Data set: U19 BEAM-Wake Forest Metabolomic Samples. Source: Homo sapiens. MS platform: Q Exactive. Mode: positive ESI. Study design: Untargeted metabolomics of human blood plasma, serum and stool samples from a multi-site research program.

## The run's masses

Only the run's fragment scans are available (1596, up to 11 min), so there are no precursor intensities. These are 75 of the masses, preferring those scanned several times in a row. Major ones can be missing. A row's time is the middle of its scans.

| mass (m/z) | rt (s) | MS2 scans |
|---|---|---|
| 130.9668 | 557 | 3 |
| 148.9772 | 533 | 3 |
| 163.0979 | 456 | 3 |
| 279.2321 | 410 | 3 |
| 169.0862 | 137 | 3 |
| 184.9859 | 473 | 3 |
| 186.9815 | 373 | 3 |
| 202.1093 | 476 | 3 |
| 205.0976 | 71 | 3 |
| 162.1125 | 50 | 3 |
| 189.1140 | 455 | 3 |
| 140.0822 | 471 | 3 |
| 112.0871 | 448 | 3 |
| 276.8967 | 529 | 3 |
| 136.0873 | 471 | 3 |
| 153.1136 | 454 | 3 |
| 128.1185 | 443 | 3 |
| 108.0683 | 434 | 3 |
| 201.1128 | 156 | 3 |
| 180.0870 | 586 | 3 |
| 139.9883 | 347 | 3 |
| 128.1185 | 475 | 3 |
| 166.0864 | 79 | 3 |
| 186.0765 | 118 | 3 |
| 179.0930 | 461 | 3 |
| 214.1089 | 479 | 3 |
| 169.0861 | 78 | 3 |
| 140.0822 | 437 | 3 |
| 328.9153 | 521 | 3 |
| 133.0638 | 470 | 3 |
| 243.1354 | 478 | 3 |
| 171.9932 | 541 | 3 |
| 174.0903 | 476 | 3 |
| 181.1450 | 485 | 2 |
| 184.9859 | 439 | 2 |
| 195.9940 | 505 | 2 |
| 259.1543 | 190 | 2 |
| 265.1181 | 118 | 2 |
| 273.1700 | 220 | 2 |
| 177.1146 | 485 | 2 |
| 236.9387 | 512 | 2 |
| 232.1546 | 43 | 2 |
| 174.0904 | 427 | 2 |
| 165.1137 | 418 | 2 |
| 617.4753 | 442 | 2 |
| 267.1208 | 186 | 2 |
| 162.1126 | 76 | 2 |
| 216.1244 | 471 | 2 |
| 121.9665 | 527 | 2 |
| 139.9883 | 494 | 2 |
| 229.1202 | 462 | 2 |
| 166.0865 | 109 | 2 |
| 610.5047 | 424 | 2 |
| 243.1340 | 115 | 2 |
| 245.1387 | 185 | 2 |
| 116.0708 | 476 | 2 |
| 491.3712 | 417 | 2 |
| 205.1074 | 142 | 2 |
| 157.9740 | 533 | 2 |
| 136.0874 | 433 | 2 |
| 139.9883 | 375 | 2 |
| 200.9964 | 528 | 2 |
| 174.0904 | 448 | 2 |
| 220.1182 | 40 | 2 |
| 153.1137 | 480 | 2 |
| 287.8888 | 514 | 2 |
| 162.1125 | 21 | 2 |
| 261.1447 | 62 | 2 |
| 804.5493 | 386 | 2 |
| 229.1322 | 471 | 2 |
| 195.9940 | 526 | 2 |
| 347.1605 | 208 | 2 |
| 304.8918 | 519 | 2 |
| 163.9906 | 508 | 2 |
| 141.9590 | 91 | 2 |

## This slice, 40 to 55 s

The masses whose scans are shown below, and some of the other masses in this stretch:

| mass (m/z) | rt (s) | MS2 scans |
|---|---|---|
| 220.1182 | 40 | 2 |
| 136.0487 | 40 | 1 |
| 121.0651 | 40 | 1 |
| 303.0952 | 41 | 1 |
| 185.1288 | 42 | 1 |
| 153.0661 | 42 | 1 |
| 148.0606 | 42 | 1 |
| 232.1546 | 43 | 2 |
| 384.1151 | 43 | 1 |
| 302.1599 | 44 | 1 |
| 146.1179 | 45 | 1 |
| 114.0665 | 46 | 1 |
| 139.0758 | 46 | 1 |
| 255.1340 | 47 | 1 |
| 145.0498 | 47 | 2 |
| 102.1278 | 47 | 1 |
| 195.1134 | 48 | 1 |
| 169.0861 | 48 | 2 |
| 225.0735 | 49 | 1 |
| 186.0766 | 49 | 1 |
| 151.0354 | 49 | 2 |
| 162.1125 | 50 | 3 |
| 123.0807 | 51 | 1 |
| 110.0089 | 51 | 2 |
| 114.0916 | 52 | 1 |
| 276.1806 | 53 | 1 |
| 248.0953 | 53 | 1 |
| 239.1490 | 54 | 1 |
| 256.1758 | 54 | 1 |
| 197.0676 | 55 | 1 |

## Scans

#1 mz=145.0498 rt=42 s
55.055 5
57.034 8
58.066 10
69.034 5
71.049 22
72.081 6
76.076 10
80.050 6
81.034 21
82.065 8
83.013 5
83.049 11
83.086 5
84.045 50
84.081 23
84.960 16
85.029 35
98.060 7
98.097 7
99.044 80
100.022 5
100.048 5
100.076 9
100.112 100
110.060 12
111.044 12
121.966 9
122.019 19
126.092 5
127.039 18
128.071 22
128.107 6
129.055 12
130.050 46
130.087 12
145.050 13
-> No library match. Formula: undetermined. Mass differences fit CH2O2 to 99.044, C2H4O2 to 85.029, CH2O2 + H2O to 81.034, C2H2O3 to 71.049. Fragments with one fitting formula: 129.055 C6H9O3+, 127.039 C6H7O3+, 111.044 C6H7O2+, 110.060 C6H8NO+, 99.044 C5H7O2+, 85.029 C4H5O2+, 84.045 C4H6NO+, 83.049 C5H7O+, 83.013 C4H3O2+, 82.065 C5H8N+, 81.034 C5H5O+, 80.050 C5H6N+, 71.049 C4H7O+, 57.034 C3H5O+, 55.055 C4H7+.

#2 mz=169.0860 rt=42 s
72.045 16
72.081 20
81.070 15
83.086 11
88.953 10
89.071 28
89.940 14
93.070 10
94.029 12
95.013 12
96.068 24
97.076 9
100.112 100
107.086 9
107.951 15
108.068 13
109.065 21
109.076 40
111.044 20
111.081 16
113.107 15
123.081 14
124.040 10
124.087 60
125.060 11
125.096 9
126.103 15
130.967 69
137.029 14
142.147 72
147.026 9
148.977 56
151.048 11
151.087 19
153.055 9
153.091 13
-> Likely formula C9H12O3 ([M+H]+, ion C9H13O3+). Some main peaks are unassigned, so the spectrum may be mixed.

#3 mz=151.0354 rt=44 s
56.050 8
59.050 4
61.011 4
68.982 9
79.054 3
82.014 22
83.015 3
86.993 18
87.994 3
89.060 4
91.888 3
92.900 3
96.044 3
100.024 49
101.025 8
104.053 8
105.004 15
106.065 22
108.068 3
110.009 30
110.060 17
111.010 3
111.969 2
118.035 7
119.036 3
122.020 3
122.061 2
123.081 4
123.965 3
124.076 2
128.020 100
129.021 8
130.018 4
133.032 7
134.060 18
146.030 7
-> Probably not a sample metabolite as such: magnesium adduct ion, MgC5H7N2O2+.

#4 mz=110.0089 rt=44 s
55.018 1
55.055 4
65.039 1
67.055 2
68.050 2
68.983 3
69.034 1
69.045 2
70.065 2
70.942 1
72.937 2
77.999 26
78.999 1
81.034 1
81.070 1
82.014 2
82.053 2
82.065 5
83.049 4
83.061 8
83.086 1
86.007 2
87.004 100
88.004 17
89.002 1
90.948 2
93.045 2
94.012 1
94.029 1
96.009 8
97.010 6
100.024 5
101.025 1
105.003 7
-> Probably not a sample metabolite as such: magnesium adduct ion, MgC3H4NO2+. This scan alone may not settle the call.

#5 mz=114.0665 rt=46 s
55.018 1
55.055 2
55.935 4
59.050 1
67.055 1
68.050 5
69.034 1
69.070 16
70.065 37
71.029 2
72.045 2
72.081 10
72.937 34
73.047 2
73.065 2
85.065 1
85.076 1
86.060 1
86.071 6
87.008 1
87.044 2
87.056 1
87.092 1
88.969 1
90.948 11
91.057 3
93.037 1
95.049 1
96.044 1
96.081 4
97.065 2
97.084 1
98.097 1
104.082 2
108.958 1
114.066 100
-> Likely formula C4H7N3O ([M+H]+, ion C4H8N3O+).

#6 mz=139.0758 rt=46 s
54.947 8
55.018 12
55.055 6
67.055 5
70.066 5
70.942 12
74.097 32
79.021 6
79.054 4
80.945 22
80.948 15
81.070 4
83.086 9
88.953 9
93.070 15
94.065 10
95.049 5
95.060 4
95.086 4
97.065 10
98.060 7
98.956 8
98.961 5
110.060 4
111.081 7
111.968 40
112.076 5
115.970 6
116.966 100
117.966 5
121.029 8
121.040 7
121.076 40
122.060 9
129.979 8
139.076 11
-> Ion formula C8H11O2+; adduct and structure open. This scan alone may not settle the call. Some main peaks are unassigned, so the spectrum may be mixed.

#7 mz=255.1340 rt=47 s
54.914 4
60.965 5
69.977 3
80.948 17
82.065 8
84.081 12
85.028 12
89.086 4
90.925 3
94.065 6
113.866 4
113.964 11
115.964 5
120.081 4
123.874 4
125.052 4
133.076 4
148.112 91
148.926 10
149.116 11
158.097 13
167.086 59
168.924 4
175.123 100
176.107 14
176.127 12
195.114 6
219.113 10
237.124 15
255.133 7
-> [M+H]+ of C12H18N2O4; best candidate, uncertain: pyrraline, NC(CCCCn1c(C=O)ccc1CO)C(=O)O. Likely class: Carboxylic acids and derivatives.
Peaks:
82.065: C5H8N+ loss of C7H11NO4
84.081: C5H10N+ loss of C7H9NO4
85.028: C4H5O2+ loss of C8H14N2O2
94.065: C6H8N+ loss of C6H11NO4
120.081: C8H10N+ loss of C4H9NO4
148.112: C10H14N+ loss of C2H5NO4
158.097: C11H12N+
175.123: C11H15N2+ loss of CH4O4
176.107: C11H14NO+ loss of CH5NO3
195.114: C10H15N2O2+ loss of C2H4O2
219.113: C12H15N2O2+ loss of 2 H2O
237.124: C12H17N2O3+ loss of H2O
255.133: precursor
Chance of each structure for C12H18N2O4 [M+H]+:
pyrraline, NC(CCCCn1c(C=O)ccc1CO)C(=O)O, p=0.63
not listed, p=0.37

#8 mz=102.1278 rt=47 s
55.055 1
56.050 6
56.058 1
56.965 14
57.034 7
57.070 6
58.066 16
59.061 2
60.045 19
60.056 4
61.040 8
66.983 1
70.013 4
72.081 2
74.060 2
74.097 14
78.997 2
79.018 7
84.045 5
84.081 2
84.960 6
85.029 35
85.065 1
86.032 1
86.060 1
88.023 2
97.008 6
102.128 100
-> Likely formula C6H15N ([M+H]+, ion C6H16N+).

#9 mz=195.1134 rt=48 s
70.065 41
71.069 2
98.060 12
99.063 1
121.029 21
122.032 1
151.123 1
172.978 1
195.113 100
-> [M+H]+ of C10H14N2O2; a weak lead is O=C1C2CCCN2C(=O)C2CCCN12 or something close to it.
Peaks:
70.065: C4H8N+ loss of C6H7NO2
98.060: C5H8NO+ loss of C5H7NO
121.029: C7H5O2+ loss of C3H10N2
195.113: precursor

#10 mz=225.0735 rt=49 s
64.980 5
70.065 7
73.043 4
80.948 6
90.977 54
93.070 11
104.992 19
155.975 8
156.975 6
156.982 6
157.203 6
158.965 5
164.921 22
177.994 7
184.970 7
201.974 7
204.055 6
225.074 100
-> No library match. Formula: undetermined. Fragments with one fitting formula: 93.070 C7H9+, 70.065 C4H8N+.

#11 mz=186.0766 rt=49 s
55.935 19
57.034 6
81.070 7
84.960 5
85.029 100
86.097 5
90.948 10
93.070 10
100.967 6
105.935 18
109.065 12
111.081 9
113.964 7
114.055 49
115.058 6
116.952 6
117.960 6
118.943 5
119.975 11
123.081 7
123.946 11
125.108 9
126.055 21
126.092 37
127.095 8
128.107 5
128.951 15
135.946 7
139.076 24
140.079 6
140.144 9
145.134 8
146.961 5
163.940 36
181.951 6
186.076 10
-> Best ion formula, uncertain: C8H12NO4+. This spectrum alone may not be enough to confirm it.
Peaks:
57.034: C3H5O+ loss of C5H7NO3
81.070: C6H9+ loss of C2H3NO4
85.029: C4H5O2+ loss of C4H7NO2
86.097: C5H12N+ loss of C3O4
93.070: C7H9+ loss of CH3NO4
109.065: C7H9O+ loss of CH3NO3
111.081: C7H11O+ loss of CHNO3
114.055: C5H8NO2+ loss of C3H4O2
126.055: C6H8NO2+ loss of C2H4O2
186.076: precursor

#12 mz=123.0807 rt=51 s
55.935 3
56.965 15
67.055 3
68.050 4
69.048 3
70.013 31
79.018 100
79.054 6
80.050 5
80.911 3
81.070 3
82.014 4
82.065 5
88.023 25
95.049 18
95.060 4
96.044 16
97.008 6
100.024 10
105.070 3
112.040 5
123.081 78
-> Ion formula C8H11O+; adduct and structure open. May be an in-source fragment.
Peaks:
79.018: C5H3O+ loss of C3H8
79.054: C6H7+ loss of C2H4O
95.049: C6H7O+ loss of C2H4
123.081: precursor

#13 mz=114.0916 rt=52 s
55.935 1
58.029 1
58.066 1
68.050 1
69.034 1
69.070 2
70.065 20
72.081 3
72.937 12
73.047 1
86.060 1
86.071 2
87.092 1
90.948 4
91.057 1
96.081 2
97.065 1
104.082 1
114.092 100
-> Ion formula C6H12NO+; adduct and structure open.
Peaks:
58.029: C2H4NO+ loss of C4H8
68.050: C4H6N+ loss of C2H6O
69.070: C5H9+ loss of CH3NO
70.065: C4H8N+ loss of C2H4O
72.081: C4H10N+ loss of C2H2O
96.081: C6H10N+ loss of H2O
114.092: precursor
Chance of each structure for C6H13NO2 [M+H-H2O]+:
Aminocaproic acid, NCCCCCC(=O)O, p=0.13
5-amino-3-methylpentanoic acid, CC(CCN)CC(=O)O, p=0.04
not listed, p=0.83

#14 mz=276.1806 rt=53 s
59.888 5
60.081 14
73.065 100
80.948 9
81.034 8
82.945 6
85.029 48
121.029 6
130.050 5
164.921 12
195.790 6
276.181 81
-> CAR 6:0;O, C13H25NO5, [M+H]+; acylcarnitine by its class-specific fragments.
Peaks:
60.081: C3H10N+
73.065: C4H9O+
81.034: C5H5O+
85.029: C4H5O2+ loss of C9H21NO3
121.029: C7H5O2+
130.050: C5H8NO3+ loss of C8H18O2
276.181: precursor

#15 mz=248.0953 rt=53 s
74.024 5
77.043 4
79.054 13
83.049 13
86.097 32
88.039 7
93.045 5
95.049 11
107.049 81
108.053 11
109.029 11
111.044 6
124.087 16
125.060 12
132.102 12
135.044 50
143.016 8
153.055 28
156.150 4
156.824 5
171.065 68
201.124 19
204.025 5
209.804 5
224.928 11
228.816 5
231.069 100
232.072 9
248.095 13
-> Ion formula C10H18NO4S+; adduct and structure open.
Peaks:
79.054: C6H7+ loss of C4H11NO4S
83.049: C5H7O+ loss of C5H11NO3S
95.049: C6H7O+ loss of C4H11NO3S
107.049: C7H7O+
109.029: C6H5O2+
111.044: C6H7O2+ loss of C4H11NO2S
125.060: C7H9O2+ loss of C3H9NO2S
135.044: C8H7O2+
143.016: C6H7O2S+ loss of C4H11NO2
153.055: C8H9O3+
171.065: C8H11O4+ loss of C2H7NS
231.069: C10H15O4S+ loss of NH3
248.095: precursor

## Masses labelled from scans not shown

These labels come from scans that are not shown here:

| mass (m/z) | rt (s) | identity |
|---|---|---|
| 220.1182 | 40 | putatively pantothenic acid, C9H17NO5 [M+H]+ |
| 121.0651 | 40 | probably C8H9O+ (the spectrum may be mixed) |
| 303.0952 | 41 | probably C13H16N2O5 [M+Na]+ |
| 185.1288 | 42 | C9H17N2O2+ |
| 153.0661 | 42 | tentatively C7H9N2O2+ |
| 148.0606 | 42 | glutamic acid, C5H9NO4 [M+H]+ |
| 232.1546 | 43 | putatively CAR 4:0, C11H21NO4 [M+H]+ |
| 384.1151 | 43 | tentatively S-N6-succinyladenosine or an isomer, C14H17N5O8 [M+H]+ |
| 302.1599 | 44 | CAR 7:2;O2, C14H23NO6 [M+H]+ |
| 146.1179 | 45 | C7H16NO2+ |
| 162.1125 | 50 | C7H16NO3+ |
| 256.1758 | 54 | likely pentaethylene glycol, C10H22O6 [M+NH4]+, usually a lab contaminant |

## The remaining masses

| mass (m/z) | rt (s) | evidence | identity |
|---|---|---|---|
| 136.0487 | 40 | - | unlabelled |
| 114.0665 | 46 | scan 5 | probably C4H7N3O [M+H]+ |
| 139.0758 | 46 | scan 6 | probably C8H11O2+ (the spectrum may be mixed) |
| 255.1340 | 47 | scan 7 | tentatively pyrraline, C12H18N2O4 [M+H]+ |
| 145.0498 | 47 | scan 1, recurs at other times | unlabelled (perhaps background, or a peak's tail) |
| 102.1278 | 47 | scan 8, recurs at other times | probably C6H15N [M+H]+ (perhaps background, or a peak's tail) |
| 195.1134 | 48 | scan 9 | tentatively O=C1C2CCCN2C(=O)C2CCCN12 or an isomer, C10H14N2O2 [M+H]+ |
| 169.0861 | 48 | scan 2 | probably C9H12O3 [M+H]+ (the spectrum may be mixed) |
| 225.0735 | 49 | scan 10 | unlabelled |
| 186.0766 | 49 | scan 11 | tentatively C8H12NO4+ |
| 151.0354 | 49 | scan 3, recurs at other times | probably a magnesium adduct ion (perhaps background, or a peak's tail) |
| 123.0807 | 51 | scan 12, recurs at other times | C8H11O+ (perhaps background, or a peak's tail) |
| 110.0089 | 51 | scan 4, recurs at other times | probably a magnesium adduct ion (perhaps background, or a peak's tail) |
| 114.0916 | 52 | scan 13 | C6H12NO+ |
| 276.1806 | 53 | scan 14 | CAR 6:0;O, C13H25NO5 [M+H]+ |
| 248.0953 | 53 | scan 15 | C10H18NO4S+ |
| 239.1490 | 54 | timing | probably [M+H]+ of the molecule that gives 256.1758 (likely pentaethylene glycol), usually a lab contaminant |
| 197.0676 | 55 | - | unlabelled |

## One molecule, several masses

- At 54 s, 2 masses probably come from one molecule, likely pentaethylene glycol (C10H22O6), usually a lab contaminant: 256.1758 [M+NH4]+ and 239.1490 [M+H]+.